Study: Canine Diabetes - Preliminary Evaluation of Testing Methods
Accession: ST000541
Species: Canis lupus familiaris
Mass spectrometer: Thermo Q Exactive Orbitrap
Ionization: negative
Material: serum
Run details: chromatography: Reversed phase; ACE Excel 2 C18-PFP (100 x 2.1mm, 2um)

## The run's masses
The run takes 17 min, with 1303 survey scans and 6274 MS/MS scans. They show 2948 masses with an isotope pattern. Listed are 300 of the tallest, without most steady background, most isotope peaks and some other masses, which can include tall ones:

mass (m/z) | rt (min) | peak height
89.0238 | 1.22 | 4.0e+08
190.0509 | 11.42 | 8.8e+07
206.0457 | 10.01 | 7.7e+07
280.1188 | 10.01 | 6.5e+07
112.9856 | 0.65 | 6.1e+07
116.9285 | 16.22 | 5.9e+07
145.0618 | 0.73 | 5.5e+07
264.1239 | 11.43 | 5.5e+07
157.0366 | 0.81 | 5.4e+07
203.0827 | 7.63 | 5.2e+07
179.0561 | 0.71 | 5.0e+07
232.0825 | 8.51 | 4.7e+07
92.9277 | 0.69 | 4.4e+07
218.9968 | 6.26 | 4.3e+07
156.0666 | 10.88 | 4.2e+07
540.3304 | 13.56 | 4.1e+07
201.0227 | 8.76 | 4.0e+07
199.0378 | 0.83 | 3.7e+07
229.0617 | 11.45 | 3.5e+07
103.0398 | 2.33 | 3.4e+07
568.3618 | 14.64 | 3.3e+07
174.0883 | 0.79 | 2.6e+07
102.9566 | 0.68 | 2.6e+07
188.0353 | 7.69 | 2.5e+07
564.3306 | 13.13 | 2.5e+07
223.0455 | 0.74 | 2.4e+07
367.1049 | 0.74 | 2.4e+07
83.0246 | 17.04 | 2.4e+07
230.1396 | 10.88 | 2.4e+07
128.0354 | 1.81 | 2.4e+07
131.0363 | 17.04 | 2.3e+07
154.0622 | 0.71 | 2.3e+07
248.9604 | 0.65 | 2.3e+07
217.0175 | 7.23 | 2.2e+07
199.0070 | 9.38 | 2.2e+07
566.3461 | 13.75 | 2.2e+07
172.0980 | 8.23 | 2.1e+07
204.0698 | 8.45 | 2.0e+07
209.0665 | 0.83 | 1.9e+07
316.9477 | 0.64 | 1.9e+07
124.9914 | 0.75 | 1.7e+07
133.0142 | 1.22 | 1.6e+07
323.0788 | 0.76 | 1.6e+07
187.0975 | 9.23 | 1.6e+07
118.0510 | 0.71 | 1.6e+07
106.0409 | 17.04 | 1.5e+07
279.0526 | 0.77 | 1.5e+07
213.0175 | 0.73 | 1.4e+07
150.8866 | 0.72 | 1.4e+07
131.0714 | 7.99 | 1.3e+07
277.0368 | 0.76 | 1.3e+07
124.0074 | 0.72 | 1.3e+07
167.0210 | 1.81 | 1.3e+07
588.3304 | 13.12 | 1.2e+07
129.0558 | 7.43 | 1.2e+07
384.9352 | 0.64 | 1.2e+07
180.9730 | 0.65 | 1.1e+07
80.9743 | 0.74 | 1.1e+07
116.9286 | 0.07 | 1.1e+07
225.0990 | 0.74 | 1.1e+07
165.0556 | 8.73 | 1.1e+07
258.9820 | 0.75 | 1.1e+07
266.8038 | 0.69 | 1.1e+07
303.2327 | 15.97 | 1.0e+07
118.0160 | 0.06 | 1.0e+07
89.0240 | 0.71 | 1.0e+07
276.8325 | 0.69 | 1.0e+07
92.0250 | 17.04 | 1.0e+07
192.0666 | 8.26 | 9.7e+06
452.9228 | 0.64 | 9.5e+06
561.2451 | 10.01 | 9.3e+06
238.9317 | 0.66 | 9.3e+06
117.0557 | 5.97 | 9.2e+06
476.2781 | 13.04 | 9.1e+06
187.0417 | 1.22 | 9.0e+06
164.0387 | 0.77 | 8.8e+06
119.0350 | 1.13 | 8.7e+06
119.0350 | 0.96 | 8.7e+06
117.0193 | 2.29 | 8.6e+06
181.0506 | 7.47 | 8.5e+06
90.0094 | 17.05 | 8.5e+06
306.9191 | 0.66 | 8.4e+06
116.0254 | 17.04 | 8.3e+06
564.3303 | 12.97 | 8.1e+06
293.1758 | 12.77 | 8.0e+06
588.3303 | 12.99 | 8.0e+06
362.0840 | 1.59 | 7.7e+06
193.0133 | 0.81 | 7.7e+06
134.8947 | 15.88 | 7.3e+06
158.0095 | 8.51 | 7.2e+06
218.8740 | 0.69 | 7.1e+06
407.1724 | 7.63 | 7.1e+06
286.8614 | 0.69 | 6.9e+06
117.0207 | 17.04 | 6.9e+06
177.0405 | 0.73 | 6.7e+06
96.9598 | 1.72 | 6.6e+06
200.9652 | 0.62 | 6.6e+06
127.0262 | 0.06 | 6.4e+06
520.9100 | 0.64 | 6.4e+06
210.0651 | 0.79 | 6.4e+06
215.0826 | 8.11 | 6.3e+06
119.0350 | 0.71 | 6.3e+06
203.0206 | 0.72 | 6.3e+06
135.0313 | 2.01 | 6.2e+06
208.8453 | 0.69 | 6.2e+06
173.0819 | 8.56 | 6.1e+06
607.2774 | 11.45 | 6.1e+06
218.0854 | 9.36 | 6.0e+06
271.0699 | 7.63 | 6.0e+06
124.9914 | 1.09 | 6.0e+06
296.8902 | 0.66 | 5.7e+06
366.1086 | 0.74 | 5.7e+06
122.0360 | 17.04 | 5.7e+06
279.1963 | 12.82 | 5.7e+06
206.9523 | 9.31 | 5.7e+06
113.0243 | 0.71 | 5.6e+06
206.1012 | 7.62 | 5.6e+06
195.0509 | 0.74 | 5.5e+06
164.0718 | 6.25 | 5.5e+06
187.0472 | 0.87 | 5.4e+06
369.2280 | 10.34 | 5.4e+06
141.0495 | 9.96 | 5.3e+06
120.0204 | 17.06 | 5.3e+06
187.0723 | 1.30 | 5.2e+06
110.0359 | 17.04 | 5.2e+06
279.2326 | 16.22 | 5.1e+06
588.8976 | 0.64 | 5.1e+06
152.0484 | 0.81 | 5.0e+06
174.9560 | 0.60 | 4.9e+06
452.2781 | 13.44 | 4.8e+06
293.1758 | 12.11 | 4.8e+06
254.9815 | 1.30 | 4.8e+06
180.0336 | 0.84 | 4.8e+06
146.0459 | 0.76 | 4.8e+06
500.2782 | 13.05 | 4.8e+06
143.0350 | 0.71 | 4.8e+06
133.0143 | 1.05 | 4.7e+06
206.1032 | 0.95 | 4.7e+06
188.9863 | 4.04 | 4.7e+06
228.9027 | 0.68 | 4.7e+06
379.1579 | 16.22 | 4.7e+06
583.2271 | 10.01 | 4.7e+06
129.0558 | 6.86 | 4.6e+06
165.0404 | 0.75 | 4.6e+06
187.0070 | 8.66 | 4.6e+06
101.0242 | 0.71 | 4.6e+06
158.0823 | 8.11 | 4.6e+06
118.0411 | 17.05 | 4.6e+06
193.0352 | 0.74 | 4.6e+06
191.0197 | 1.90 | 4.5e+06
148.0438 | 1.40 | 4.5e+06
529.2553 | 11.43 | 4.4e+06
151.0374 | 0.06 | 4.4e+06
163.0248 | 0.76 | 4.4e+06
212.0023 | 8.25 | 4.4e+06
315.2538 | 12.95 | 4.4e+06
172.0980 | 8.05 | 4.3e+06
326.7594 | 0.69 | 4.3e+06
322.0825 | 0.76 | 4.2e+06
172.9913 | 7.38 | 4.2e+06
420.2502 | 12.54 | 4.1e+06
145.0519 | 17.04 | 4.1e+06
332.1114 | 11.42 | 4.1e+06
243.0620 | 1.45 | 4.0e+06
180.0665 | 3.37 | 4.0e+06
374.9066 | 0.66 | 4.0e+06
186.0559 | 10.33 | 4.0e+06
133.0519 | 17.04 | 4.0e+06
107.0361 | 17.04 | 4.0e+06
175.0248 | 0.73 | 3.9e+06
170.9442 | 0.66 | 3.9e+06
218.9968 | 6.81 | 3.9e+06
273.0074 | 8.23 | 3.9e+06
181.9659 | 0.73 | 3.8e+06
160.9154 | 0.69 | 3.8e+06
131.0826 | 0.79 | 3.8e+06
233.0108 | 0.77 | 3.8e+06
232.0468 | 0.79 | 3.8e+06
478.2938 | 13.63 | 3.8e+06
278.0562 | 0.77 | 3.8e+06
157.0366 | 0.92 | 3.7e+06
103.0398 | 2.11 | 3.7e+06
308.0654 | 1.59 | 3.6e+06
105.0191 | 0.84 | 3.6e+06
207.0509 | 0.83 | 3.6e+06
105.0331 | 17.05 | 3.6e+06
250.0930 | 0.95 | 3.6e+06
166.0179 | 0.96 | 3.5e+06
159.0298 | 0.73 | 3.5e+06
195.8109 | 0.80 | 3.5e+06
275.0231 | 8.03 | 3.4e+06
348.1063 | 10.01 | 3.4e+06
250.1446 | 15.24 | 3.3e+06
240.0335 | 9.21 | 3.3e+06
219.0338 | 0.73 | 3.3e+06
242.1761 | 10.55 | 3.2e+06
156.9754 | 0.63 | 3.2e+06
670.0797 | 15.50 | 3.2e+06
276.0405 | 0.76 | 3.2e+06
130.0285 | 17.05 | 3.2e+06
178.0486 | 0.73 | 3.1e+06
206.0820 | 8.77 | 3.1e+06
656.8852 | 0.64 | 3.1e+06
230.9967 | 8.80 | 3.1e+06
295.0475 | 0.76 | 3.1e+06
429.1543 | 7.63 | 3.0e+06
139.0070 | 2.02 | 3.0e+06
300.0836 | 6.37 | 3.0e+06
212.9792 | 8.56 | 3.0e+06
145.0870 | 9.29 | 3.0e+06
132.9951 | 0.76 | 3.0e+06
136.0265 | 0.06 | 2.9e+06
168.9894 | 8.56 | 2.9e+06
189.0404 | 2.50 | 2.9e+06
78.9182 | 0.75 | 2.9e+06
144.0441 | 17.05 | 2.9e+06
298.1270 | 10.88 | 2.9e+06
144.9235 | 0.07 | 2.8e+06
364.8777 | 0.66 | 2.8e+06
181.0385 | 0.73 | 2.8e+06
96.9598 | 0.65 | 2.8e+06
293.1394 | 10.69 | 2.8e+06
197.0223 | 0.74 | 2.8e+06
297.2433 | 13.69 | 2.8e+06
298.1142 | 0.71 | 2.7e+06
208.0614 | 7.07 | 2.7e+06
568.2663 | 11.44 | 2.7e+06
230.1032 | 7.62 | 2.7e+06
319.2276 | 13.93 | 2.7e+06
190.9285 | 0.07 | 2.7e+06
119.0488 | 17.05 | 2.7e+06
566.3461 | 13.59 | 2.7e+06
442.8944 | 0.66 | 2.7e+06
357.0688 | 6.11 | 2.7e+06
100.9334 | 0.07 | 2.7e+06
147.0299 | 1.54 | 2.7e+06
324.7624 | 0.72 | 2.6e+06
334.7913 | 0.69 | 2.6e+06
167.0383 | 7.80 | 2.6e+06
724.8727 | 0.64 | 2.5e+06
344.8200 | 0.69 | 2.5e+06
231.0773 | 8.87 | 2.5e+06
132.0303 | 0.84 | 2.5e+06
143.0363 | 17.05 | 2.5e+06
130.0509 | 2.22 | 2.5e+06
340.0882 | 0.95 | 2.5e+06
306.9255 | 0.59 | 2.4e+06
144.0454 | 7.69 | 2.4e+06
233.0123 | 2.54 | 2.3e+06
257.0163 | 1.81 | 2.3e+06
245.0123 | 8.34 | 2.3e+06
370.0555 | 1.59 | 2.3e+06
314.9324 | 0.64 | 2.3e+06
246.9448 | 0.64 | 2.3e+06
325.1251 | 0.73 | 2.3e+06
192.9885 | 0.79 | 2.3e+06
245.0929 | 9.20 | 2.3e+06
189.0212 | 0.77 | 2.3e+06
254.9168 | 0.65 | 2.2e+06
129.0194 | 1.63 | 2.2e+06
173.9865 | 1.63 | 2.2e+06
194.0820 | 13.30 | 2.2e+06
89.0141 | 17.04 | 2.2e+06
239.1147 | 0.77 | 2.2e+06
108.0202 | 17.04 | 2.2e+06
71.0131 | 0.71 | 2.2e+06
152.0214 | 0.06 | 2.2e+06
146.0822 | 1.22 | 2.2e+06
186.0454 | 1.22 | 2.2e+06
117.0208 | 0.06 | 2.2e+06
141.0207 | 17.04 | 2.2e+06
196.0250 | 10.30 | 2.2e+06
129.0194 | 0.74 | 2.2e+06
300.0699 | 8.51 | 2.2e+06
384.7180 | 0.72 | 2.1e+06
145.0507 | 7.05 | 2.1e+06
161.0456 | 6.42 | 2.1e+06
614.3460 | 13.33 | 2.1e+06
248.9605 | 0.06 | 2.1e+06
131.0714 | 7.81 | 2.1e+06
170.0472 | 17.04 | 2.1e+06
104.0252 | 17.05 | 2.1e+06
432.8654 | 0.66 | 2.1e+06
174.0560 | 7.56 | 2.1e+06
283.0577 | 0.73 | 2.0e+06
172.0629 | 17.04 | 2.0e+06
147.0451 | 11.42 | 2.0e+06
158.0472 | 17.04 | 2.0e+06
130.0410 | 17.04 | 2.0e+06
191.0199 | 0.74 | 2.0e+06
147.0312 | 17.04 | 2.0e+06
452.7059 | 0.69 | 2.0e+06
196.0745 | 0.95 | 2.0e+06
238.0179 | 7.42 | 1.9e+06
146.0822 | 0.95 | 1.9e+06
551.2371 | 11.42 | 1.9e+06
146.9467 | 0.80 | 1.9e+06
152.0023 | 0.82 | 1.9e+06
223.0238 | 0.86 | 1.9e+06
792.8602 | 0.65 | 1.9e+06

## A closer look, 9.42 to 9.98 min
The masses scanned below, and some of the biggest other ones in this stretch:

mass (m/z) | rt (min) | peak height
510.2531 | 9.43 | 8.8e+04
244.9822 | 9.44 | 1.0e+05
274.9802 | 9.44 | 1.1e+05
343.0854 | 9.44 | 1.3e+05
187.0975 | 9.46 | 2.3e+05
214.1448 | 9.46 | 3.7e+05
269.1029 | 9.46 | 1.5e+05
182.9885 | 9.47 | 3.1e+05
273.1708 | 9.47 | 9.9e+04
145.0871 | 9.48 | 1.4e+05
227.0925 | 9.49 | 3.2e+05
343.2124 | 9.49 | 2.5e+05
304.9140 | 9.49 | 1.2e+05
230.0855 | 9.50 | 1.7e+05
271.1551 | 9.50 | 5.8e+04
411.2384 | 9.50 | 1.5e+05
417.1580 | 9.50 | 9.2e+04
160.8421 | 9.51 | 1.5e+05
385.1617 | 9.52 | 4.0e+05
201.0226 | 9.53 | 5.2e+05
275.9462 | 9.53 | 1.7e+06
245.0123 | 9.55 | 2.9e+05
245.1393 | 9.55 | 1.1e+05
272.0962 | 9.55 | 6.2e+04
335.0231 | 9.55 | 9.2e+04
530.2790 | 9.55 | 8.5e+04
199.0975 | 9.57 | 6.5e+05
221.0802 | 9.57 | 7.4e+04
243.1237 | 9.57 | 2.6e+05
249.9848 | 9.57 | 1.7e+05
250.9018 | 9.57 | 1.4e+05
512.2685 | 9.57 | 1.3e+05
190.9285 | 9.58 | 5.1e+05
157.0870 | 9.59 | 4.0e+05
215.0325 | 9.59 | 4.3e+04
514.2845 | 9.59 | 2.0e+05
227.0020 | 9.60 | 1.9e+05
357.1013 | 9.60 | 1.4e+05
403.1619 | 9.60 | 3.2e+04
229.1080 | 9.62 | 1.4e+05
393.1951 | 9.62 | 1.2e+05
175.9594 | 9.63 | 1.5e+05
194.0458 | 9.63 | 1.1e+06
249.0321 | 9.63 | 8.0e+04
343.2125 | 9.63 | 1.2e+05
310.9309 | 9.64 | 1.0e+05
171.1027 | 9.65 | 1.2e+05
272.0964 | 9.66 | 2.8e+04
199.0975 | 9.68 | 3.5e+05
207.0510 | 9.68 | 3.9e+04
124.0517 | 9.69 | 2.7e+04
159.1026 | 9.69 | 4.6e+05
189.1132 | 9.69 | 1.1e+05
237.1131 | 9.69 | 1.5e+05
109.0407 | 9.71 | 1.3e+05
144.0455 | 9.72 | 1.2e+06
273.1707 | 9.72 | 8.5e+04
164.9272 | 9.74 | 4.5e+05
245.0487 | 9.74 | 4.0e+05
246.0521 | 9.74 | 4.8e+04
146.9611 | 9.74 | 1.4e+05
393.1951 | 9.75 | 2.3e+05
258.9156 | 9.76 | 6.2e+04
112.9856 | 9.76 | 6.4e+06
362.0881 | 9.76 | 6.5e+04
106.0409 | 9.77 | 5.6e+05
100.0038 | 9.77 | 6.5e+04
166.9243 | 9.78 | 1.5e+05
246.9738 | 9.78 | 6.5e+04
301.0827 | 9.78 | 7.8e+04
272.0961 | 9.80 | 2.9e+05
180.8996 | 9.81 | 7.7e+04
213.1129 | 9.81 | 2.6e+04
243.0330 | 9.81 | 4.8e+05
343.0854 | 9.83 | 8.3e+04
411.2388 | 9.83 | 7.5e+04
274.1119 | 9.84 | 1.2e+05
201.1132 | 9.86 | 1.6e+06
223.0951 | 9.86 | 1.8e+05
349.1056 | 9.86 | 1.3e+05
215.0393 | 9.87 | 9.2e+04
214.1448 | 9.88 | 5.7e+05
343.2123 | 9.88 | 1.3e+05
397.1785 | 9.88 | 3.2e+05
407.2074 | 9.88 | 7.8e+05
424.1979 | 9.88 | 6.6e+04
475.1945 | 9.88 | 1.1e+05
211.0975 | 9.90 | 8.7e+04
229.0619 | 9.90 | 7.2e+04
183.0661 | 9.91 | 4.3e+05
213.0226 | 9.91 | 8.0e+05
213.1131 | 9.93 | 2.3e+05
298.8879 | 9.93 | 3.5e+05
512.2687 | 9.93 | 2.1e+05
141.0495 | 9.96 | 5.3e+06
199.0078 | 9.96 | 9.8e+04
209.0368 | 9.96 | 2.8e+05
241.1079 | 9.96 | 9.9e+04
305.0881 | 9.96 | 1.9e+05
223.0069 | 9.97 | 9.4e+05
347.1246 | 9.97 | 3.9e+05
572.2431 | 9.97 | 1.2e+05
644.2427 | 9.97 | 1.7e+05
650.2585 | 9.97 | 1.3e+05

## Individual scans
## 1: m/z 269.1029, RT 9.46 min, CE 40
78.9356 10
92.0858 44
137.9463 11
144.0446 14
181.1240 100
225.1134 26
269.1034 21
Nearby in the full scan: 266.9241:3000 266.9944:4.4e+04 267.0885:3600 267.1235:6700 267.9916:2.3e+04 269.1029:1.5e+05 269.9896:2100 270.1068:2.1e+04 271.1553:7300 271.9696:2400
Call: Ion formula probably C13H17O6-.
Peak assignments:
  m/z 269.1034 precursor
  m/z 225.1134 C12H17O4- (loss of CO2)
  m/z 181.1240 C11H17O2- (loss of C2O4)

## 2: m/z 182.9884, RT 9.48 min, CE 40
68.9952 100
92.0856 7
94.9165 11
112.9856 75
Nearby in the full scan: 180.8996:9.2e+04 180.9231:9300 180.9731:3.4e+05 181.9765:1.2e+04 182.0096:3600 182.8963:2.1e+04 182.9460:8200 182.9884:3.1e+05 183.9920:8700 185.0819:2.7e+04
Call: The ion is C3HF6O2-.
Peak assignments:
  m/z 112.9856 C2F3O2- (loss of CHF3)
  m/z 68.9952 CF3- (loss of C2HF3O2)

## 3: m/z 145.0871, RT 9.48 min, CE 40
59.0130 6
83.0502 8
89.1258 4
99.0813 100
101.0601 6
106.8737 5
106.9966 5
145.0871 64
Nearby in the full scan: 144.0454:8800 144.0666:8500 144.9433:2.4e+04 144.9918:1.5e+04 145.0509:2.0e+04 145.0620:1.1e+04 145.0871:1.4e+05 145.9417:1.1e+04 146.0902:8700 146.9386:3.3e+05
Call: The ion is C7H13O3-.
Peak assignments:
  m/z 145.0871 precursor
  m/z 101.0601 C5H9O2- (loss of C2H4O)
  m/z 99.0813 C6H11O- (loss of CH2O2)
  m/z 83.0502 C5H7O- (loss of C2H6O2)
  m/z 59.0130 C2H3O2- (loss of C5H10O)

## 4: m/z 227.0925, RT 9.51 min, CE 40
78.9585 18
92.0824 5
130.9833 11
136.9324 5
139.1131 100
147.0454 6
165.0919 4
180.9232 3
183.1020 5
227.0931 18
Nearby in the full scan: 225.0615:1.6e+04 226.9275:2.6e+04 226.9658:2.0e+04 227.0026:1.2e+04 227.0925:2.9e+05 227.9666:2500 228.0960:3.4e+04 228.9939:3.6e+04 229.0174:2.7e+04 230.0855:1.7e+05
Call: Ion C11H15O5-, likely [M-H]- of C11H16O5; structure open.
Peak assignments:
  m/z 227.0931 precursor
  m/z 183.1020 C10H15O3- (loss of CO2)
  m/z 165.0919 C10H13O2- (loss of CH2O3)
  m/z 147.0454 C9H7O2-
  m/z 139.1131 C9H15O- (loss of C2O4)

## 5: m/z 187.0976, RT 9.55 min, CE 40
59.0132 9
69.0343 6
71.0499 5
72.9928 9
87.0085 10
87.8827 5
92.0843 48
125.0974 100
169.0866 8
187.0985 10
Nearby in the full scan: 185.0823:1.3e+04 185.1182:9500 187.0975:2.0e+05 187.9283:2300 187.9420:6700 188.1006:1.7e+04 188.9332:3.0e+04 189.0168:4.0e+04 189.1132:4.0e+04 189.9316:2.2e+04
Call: Ion C9H15O4-, likely [M-H]- of C9H16O4; structure open.
Peak assignments:
  m/z 187.0985 precursor
  m/z 169.0866 C9H13O3- (loss of H2O)
  m/z 125.0974 C8H13O- (loss of CH2O3)
  m/z 87.0085 C3H3O3- (loss of C6H12O)
  m/z 72.9928 C2HO3- (loss of C7H14O)
  m/z 71.0499 C4H7O- (loss of C5H8O3)
  m/z 69.0343 C4H5O- (loss of C5H10O3)
  m/z 59.0132 C2H3O2- (loss of C7H12O2)
Candidates for C9H16O4 [M-H]-, with the chance of each:
  CCCCCC(=O)CC(O)C(=O)O (in silico) (0.15)
  Azelaic acid, O=C(O)CCCCCCCC(=O)O (0.12)
  something else (0.73)

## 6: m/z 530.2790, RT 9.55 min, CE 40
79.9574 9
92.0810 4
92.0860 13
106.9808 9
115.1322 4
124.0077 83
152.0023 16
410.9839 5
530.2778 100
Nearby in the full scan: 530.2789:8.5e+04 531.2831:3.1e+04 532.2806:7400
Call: Ion C26H44NO8S-, likely [M-H]- of C26H45NO8S; structure open.
Peak assignments:
  m/z 530.2778 precursor
  m/z 152.0023 C3H6NO4S-
  m/z 124.0077 C2H6NO3S-
  m/z 106.9808 C2H3O3S-
Candidates for C26H45NO8S [M-H]-, with the chance of each:
  CC(CCC(=O)NCCS(=O)(=O)O)C1CCC2C3C(O)CC4C(O)C(O)CCC4(C)C3CC(O)C12C (0.11)
  CC(CC(O)C(=O)NCCS(=O)(=O)O)C1CC(O)C2C3C(O)CC4CC(O)CCC4(C)C3CCC12C (0.04)
  CC(CCC(=O)NCCS(=O)(=O)O)C1CCC2(O)C3C(O)CC4CC(O)CC(O)C4(C)C3CCC12C (0.03)
  CC(CCC(=O)NCCS(=O)(=O)O)C1CCC2C3C(O)C(O)C4CC(O)CCC4(C)C3CC(O)C12C (in silico) (0.03)
  something else (0.79)

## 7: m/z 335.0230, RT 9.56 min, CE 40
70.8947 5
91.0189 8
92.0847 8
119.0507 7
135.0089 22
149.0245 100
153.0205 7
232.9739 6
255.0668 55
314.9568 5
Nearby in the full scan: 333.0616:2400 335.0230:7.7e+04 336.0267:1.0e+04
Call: Ion C15H11O7S-, likely [M-H]- of C15H12O7S; structure open.
Peak assignments:
  m/z 255.0668 C15H11O4- (loss of SO3)
  m/z 149.0245 C8H5O3- (loss of C7H6O4S)
  m/z 119.0507 C8H7O-
Candidates for C15H12O7S [M-H]-, with the chance of each:
  O=C1c2ccc(O)cc2OCC1c1ccc(OS(=O)(=O)O)cc1 (in silico) (0.12)
  O=C1c2ccc(OS(=O)(=O)O)cc2OCC1c1ccc(O)cc1 (in silico) (0.04)
  something else (0.84)

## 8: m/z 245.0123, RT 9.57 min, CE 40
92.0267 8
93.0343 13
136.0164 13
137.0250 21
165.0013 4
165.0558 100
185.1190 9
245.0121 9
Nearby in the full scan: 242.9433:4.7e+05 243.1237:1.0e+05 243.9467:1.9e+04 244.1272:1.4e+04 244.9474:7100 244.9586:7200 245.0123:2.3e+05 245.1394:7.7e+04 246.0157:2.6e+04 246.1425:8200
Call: The ion is C9H9O6S-. Likely class: Benzene and substituted derivatives.
Peak assignments:
  m/z 245.0121 precursor
  m/z 165.0558 C9H9O3- (loss of SO3)
  m/z 137.0250 C7H5O3- (loss of C2H4O3S)
  m/z 136.0164 C7H4O3-•
  m/z 93.0343 C6H5O- (loss of C3H4O5S)

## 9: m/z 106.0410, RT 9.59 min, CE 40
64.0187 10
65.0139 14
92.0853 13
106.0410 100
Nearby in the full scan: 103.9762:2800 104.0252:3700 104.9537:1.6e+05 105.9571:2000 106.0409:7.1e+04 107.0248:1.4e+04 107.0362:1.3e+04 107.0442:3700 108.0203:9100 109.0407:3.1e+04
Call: Ion C5H4N3-, likely [M-H]- of C5H5N3; structure open.
Peak assignments:
  m/z 106.0410 precursor
  m/z 65.0139 C3HN2- (loss of C2H3N)
  m/z 64.0187 C4H2N- (loss of CH2N2)
Candidates for C5H5N3 [M-H]-, with the chance of each:
  2-(1-aminoethylidene)propanedinitrile, CC(N)=C(C#N)C#N (0.06)
  CC(CC#N)=NC#N (in silico) (0.05)
  something else (0.89)

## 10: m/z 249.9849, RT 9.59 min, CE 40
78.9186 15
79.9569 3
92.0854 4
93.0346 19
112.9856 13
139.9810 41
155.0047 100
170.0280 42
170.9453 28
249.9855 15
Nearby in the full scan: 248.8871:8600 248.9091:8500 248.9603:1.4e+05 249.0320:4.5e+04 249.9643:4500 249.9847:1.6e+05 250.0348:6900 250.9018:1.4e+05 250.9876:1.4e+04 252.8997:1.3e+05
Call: Ion C7H8NO5S2-, likely [M-H]- of C7H9NO5S2; structure open.
Peak assignments:
  m/z 249.9855 precursor
  m/z 170.0280 C7H8NO2S- (loss of SO3)
  m/z 155.0047 C6H5NO2S-•
  m/z 93.0346 C6H5O- (loss of CH3NO4S2)

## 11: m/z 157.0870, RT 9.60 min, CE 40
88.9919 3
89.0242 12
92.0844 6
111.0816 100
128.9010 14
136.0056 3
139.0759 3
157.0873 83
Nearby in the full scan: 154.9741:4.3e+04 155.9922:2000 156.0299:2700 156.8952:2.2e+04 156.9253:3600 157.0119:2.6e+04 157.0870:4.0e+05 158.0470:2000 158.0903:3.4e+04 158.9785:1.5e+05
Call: The ion is C8H13O3-.
Peak assignments:
  m/z 157.0873 precursor
  m/z 111.0816 C7H11O- (loss of CH2O2)
  m/z 89.0242 C3H5O3- (loss of C5H8)

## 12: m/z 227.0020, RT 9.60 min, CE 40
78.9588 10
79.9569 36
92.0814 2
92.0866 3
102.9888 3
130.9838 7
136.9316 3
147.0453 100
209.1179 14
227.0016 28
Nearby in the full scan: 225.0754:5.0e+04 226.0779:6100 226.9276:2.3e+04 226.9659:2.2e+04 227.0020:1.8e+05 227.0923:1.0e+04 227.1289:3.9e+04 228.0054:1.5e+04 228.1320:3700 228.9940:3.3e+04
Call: The ion is C9H7O5S-. Another ion of the same compound would help confirm this.
Peak assignments:
  m/z 227.0016 precursor
  m/z 147.0453 C9H7O2- (loss of SO3)

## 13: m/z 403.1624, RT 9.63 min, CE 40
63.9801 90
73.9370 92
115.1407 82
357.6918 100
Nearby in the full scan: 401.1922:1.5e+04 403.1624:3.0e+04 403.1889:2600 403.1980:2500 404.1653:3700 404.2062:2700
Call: Ion formula probably C18H27O10-. A better scan would help confirm this. Some main peaks are unassigned, so the spectrum may be mixed.

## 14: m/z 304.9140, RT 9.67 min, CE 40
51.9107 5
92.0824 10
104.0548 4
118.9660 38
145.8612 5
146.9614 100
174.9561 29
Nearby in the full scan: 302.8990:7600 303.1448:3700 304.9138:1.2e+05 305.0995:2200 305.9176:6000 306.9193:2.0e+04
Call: Likely inorganic or metal-containing ion.

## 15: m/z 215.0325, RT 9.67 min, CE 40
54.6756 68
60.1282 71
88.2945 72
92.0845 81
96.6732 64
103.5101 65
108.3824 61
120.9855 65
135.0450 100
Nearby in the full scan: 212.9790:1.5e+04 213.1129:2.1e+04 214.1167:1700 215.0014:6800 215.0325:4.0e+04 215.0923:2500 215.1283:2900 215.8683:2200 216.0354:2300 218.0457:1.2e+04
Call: Ion formula probably C5H12O7P-. Some main peaks are unassigned, so the spectrum may be mixed.

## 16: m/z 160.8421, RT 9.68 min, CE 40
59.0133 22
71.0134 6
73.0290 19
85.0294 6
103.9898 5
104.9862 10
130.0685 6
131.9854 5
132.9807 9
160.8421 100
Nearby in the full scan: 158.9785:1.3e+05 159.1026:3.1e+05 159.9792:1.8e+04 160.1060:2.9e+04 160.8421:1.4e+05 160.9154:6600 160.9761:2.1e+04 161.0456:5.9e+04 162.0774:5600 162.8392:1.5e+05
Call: No formula scored well. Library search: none.

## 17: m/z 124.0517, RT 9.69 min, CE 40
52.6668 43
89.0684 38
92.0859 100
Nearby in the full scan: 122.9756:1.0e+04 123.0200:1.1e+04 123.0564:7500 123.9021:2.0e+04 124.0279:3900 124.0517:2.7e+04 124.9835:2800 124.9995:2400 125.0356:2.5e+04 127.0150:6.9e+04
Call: Ion formula probably C5H6N3O-. Another ion of the same compound would help confirm this. Some main peaks are unassigned, so the spectrum may be mixed.

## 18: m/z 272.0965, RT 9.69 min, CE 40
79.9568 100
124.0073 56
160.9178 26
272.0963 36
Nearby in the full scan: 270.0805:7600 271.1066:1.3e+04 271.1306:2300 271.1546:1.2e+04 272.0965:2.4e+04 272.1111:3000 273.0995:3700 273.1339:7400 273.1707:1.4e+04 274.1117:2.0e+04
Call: Ion C12H18NO4S-, likely [M-H]- of C12H19NO4S; structure open. A better scan would help confirm this.
Peak assignments:
  m/z 272.0963 precursor
  m/z 124.0073 C2H6NO3S- (loss of C10H12O)

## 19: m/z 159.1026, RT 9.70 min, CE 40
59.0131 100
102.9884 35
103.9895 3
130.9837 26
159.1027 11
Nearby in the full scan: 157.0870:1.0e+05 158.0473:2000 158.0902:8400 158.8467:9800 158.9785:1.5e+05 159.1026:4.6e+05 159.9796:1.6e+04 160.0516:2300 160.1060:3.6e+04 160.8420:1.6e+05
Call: The ion is C8H15O3-.
Peak assignments:
  m/z 159.1027 precursor
  m/z 59.0131 C2H3O2- (loss of C6H12O)

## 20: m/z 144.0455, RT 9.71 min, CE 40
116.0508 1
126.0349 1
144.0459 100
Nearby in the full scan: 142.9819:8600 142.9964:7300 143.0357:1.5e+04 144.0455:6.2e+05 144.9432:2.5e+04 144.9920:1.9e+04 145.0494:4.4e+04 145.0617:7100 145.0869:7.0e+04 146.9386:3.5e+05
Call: Ion C9H6NO-, likely [M-H]- of C9H7NO; structure open.
Peak assignments:
  m/z 144.0459 precursor
  m/z 116.0508 C8H6N- (loss of CO)
Candidates for C9H7NO [M-H]-, with the chance of each:
  Indole-3-carboxaldehyde, O=Cc1c[nH]c2ccccc12 (0.16)
  Benzoylacetonitrile, N#CCC(=O)c1ccccc1 (0.08)
  something else (0.76)

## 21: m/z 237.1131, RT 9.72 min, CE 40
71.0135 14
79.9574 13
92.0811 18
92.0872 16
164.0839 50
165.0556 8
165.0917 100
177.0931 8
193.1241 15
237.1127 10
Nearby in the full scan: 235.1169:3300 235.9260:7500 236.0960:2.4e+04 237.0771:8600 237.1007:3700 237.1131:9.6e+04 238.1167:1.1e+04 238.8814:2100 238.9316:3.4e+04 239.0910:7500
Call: Ion C13H17O4-, likely [M-H]- of C13H18O4; structure open.
Peak assignments:
  m/z 237.1127 precursor
  m/z 193.1241 C12H17O2- (loss of CO2)
  m/z 177.0931 C11H13O2- (loss of C2H4O2)
  m/z 165.0917 C10H13O2- (loss of C3H4O2)
  m/z 165.0556 C9H9O3- (loss of C4H8O)
  m/z 164.0839 C10H12O2-•
  m/z 71.0135 C3H3O2- (loss of C10H14O2)
Candidates for C13H18O4 [M-H]-, with the chance of each:
  2-(3-tert-butyl-4-hydroxyphenoxy)propanoic acid, CC(Oc1ccc(O)c(C(C)(C)C)c1)C(=O)O (0.39)
  something else (0.61)

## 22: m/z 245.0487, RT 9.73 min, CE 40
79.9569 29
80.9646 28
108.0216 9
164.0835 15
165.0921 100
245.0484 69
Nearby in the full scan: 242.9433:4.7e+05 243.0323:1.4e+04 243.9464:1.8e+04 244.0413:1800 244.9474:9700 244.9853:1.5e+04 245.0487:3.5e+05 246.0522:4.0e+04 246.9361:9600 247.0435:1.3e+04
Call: Ion C10H13O5S-, likely [M-H]- of C10H14O5S; structure open.
Peak assignments:
  m/z 245.0484 precursor
  m/z 165.0921 C10H13O2- (loss of SO3)
  m/z 164.0835 C10H12O2-•
  m/z 80.9646 HO3S- (loss of C10H12O2)
Candidates for C10H14O5S [M-H]-, with the chance of each:
  (3-tert-butyl-4-hydroxyphenyl) hydrogen sulfate, CC(C)(C)c1cc(OS(=O)(=O)O)ccc1O (0.41)
  (2-tert-butyl-4-hydroxyphenyl) hydrogen sulfate, CC(C)(C)c1cc(O)ccc1OS(=O)(=O)O (in silico) (0.06)
  something else (0.53)

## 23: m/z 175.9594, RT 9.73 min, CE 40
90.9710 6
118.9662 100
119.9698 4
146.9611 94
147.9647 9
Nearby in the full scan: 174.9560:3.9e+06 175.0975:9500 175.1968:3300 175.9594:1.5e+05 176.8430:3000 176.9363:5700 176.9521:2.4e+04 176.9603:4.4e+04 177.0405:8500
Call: Likely inorganic or metal-containing ion.

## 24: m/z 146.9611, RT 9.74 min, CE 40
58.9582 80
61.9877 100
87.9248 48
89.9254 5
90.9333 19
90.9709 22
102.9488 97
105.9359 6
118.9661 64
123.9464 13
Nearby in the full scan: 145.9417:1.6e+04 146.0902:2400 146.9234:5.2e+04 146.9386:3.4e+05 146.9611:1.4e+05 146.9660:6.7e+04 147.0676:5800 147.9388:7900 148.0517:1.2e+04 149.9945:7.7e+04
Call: Likely inorganic or metal-containing ion. The spectrum may be mixed.

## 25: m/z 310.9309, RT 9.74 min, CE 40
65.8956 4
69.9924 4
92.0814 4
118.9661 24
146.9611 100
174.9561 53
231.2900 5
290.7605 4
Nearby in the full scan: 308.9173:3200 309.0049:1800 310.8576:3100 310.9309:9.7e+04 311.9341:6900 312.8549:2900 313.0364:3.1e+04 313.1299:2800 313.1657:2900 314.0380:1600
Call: Likely inorganic or metal-containing ion.

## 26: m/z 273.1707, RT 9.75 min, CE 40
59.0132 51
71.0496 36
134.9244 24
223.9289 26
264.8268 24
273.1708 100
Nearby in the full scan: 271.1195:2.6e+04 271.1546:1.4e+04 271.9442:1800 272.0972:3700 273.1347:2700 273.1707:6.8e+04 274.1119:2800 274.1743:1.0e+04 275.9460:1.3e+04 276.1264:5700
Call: The ion is C14H25O5-.
Peak assignments:
  m/z 273.1708 precursor
  m/z 71.0496 C4H7O-
  m/z 59.0132 C2H3O2-

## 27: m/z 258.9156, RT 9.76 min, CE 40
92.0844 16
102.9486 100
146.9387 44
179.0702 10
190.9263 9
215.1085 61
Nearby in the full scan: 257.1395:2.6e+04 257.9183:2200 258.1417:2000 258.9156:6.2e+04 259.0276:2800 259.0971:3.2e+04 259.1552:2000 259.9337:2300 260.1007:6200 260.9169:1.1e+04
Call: Likely inorganic or metal-containing ion. A better scan would help confirm this.

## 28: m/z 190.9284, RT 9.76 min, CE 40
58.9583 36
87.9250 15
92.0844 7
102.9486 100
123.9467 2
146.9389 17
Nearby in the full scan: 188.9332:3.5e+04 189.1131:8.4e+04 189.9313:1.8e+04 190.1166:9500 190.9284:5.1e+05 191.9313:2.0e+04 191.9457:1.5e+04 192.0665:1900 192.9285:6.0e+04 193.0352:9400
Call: Likely inorganic or metal-containing ion.

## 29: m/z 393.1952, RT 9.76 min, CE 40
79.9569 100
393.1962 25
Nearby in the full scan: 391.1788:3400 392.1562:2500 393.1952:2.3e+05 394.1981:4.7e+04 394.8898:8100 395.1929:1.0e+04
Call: Ion C18H33O7S-, likely [M-H]- of C18H34O7S; structure open.

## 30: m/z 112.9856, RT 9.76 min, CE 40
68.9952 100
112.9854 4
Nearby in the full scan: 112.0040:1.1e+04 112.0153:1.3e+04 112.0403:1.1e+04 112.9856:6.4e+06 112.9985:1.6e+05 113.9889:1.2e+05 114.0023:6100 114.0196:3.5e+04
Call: The ion is C2F3O2-. May be an in-source fragment.
Peak assignments:
  m/z 112.9854 precursor
  m/z 68.9952 CF3- (loss of CO2)

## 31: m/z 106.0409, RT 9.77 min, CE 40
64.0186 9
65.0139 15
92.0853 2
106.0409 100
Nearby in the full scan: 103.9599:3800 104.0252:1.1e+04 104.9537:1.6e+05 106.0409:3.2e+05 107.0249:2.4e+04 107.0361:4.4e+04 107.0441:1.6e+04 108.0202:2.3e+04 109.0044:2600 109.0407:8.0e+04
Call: Ion C5H4N3-, likely [M-H]- of C5H5N3; structure open.
Peak assignments:
  m/z 106.0409 precursor
  m/z 65.0139 C3HN2- (loss of C2H3N)
  m/z 64.0186 C4H2N- (loss of CH2N2)
Candidates for C5H5N3 [M-H]-, with the chance of each:
  2-(1-aminoethylidene)propanedinitrile, CC(N)=C(C#N)C#N (0.06)
  CC(CC#N)=NC#N (in silico) (0.05)
  something else (0.89)

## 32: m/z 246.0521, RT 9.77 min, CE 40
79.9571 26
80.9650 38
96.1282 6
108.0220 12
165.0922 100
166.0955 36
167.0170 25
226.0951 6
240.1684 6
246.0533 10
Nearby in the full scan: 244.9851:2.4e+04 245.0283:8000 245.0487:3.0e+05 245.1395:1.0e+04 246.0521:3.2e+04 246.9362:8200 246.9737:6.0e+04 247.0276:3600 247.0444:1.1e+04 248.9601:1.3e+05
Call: Ion C10H13O5S-, likely [M-H]- of C10H14O5S; structure open. The selected precursor is its M+1 isotope peak.

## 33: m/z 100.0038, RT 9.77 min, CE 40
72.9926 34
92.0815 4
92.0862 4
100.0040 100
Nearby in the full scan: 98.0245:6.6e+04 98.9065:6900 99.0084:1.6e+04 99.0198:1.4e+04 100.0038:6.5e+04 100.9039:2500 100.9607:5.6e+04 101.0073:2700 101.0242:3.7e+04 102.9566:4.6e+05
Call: The ion is C3H2NO3-. A better scan would help confirm this.
Peak assignments:
  m/z 100.0040 precursor
  m/z 72.9926 C2HO3- (loss of HCN)

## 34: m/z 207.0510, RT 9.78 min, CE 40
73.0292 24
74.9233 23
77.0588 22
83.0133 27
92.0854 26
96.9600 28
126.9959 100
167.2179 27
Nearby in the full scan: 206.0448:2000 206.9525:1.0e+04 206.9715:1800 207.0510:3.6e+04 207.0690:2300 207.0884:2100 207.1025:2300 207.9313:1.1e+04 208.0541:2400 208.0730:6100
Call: The ion is C7H11O7-. Some main peaks are unassigned, so the spectrum may be mixed.

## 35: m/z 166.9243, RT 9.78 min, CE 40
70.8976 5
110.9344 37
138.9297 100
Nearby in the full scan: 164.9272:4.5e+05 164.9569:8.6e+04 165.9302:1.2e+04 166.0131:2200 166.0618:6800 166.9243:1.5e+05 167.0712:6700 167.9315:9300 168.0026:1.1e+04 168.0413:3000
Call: Likely inorganic or metal-containing ion.

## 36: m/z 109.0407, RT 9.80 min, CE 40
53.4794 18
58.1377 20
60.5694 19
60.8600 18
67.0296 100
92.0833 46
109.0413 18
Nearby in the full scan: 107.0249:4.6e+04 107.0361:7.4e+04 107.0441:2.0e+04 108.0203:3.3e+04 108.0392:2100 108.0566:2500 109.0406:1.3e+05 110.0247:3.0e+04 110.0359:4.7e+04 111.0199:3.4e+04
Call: Ion C5H5N2O-, likely [M-H]- of C5H6N2O; structure open. Some main peaks are unassigned, so the spectrum may be mixed.

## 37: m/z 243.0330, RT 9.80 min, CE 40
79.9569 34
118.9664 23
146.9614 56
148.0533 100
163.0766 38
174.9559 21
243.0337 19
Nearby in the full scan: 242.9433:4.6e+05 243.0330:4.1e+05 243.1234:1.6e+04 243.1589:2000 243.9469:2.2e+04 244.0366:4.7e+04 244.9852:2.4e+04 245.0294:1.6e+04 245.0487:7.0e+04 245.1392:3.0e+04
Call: Ion C10H11O5S-, likely [M-H]- of C10H12O5S; structure open.
Peak assignments:
  m/z 243.0337 precursor
  m/z 163.0766 C10H11O2- (loss of SO3)
  m/z 148.0533 C9H8O2-•
Candidates for C10H12O5S [M-H]-, with the chance of each:
  eugenol sulfate, C=CCc1ccc(OS(=O)(=O)O)c(OC)c1 (0.40)
  something else (0.60)

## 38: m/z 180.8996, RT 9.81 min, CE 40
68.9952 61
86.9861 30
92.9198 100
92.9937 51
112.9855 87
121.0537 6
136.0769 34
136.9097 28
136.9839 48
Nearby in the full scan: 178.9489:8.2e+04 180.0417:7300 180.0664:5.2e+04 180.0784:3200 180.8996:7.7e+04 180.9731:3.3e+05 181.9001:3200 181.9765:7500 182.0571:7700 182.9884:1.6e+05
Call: Likely inorganic or metal-containing ion. The spectrum may be mixed.

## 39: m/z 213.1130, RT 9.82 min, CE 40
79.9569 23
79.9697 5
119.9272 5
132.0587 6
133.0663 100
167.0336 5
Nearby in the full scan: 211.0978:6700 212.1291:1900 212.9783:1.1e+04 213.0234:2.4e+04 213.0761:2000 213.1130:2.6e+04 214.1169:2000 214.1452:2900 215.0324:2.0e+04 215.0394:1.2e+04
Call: Ion C11H17O4-, likely [M-H]- of C11H18O4; structure open. The spectrum may be mixed.
Peak assignments:
  m/z 133.0663 C9H9O-

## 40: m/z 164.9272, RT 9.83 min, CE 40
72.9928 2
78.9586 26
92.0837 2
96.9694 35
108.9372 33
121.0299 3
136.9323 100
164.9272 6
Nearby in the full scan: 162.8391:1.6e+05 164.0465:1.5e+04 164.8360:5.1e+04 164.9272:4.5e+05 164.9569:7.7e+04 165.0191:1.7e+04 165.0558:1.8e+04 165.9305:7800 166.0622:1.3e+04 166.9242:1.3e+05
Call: Likely inorganic or metal-containing ion.

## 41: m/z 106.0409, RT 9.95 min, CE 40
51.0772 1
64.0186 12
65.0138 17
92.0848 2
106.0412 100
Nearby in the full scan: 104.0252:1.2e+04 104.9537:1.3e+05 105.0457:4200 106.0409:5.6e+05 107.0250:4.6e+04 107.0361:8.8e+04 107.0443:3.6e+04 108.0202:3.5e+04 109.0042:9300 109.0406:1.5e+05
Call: Ion C5H4N3-, likely [M-H]- of C5H5N3; structure open.
Peak assignments:
  m/z 106.0412 precursor
  m/z 65.0138 C3HN2- (loss of C2H3N)
  m/z 64.0186 C4H2N- (loss of CH2N2)
Candidates for C5H5N3 [M-H]-, with the chance of each:
  2-(1-aminoethylidene)propanedinitrile, CC(N)=C(C#N)C#N (0.06)
  CC(CC#N)=NC#N (in silico) (0.05)
  something else (0.89)

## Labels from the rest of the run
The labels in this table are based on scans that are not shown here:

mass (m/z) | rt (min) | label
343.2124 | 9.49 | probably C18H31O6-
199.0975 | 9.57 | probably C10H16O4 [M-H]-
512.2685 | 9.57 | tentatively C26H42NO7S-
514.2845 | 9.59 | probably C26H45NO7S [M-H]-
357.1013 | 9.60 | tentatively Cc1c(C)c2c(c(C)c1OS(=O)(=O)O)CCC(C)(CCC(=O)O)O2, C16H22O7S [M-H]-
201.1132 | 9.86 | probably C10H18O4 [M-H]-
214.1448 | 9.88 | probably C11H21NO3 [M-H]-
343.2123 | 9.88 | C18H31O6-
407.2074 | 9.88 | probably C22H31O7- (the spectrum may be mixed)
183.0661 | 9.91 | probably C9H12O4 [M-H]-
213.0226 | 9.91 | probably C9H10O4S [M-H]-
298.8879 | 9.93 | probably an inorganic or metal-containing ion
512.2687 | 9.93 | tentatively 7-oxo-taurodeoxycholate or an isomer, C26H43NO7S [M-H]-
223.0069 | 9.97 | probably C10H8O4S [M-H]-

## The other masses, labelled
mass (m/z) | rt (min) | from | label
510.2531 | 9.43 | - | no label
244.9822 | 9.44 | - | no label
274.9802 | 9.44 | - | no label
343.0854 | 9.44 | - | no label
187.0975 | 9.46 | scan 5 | probably C9H16O4 [M-H]-
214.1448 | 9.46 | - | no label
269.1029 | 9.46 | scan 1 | tentatively C13H17O6-
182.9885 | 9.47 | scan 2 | C3HF6O2-
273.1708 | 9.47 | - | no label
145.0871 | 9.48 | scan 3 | C7H13O3-
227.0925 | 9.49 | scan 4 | probably C11H16O5 [M-H]-
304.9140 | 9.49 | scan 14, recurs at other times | probably an inorganic or metal-containing ion (perhaps background, or a peak's tail)
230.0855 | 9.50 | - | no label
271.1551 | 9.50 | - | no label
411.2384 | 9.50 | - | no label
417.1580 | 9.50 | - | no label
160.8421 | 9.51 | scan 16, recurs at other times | no label (perhaps background, or a peak's tail)
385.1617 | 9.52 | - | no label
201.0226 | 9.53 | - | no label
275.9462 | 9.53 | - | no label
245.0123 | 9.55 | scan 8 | C9H9O6S-
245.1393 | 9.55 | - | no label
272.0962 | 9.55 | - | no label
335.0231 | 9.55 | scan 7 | probably C15H12O7S [M-H]-
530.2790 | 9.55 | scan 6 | probably C26H45NO8S [M-H]-
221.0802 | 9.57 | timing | probably [M+Na-2H]- of the molecule that gives 199.0975 (C10H16O4)
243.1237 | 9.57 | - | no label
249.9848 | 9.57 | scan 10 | probably C7H9NO5S2 [M-H]-
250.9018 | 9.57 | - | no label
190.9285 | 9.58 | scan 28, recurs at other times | probably an inorganic or metal-containing ion (perhaps background, or a peak's tail)
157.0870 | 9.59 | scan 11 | C8H13O3-
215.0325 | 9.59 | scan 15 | tentatively C5H12O7P- (the spectrum may be mixed)
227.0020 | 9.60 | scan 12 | probably C9H7O5S-
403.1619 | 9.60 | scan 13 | tentatively C18H27O10- (the spectrum may be mixed)
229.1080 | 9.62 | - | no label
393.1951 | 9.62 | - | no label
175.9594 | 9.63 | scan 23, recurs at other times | probably an inorganic or metal-containing ion (perhaps background, or a peak's tail)
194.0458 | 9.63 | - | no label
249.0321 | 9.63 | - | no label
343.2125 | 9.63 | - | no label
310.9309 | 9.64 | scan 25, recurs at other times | probably an inorganic or metal-containing ion (perhaps background, or a peak's tail)
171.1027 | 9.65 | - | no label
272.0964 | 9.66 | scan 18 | probably C12H19NO4S [M-H]-
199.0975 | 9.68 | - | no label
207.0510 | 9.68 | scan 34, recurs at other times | probably C7H11O7- (the spectrum may be mixed) (perhaps background, or a peak's tail)
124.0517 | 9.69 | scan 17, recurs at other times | tentatively C5H6N3O- (the spectrum may be mixed) (perhaps background, or a peak's tail)
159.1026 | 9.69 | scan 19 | C8H15O3-
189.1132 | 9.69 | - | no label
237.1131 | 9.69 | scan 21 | probably C13H18O4 [M-H]-
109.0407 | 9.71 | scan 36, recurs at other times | probably C5H6N2O [M-H]- (the spectrum may be mixed) (perhaps background, or a peak's tail)
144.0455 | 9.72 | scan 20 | probably C9H7NO [M-H]-
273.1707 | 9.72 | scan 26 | C14H25O5-
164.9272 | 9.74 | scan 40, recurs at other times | probably an inorganic or metal-containing ion (perhaps background, or a peak's tail)
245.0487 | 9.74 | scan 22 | probably C10H14O5S [M-H]-
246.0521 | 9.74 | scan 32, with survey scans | probably an isotope peak of 245.0487
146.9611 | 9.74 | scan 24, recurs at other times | probably an inorganic or metal-containing ion (perhaps background, or a peak's tail)
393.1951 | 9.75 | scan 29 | probably C18H34O7S [M-H]-
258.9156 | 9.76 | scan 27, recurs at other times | probably an inorganic or metal-containing ion (perhaps background, or a peak's tail)
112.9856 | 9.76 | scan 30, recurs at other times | C2F3O2- (perhaps background, or a peak's tail)
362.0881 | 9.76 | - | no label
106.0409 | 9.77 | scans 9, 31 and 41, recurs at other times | probably C5H5N3 [M-H]- (perhaps background, or a peak's tail)
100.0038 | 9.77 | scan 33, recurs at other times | probably C3H2NO3- (perhaps background, or a peak's tail)
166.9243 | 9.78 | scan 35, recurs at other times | probably an inorganic or metal-containing ion (perhaps background, or a peak's tail)
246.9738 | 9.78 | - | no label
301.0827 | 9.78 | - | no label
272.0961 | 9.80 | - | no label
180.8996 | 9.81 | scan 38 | probably an inorganic or metal-containing ion
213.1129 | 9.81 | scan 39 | probably C11H18O4 [M-H]- (the spectrum may be mixed)
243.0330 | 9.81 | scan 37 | probably C10H12O5S [M-H]-
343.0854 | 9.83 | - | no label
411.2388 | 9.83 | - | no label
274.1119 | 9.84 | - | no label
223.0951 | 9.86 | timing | probably [M+Na-2H]- of the molecule that gives 201.1132 (C10H18O4)
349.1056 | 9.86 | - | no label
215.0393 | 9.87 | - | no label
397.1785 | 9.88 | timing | probably [M+Cl]- of the molecule that gives 407.2074 (C21H30O5)
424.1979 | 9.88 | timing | probably [M+NO3]- of the molecule that gives 407.2074 (C21H30O5)
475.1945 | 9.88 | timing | probably [M+HCOO+HCOONa]- of the molecule that gives 407.2074 (C21H30O5)
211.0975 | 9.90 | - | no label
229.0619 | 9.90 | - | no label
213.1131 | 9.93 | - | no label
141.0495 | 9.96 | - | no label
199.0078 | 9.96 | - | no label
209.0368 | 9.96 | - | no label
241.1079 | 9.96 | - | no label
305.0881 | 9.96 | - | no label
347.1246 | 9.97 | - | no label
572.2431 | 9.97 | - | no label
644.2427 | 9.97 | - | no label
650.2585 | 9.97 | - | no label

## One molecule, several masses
- At 9.57 min, 2 masses probably come from one molecule, C10H16O4: 199.0975 [M-H]- and 221.0802 [M+Na-2H]-.
- At 9.86 min, 2 masses probably come from one molecule, C10H18O4: 201.1132 [M-H]- and 223.0951 [M+Na-2H]-.
- At 9.88 min, 4 masses probably come from one molecule, C21H30O5: 407.2074 [M+HCOO]-, 397.1785 [M+Cl]-, 424.1979 [M+NO3]- and 475.1945 [M+HCOO+HCOONa]-.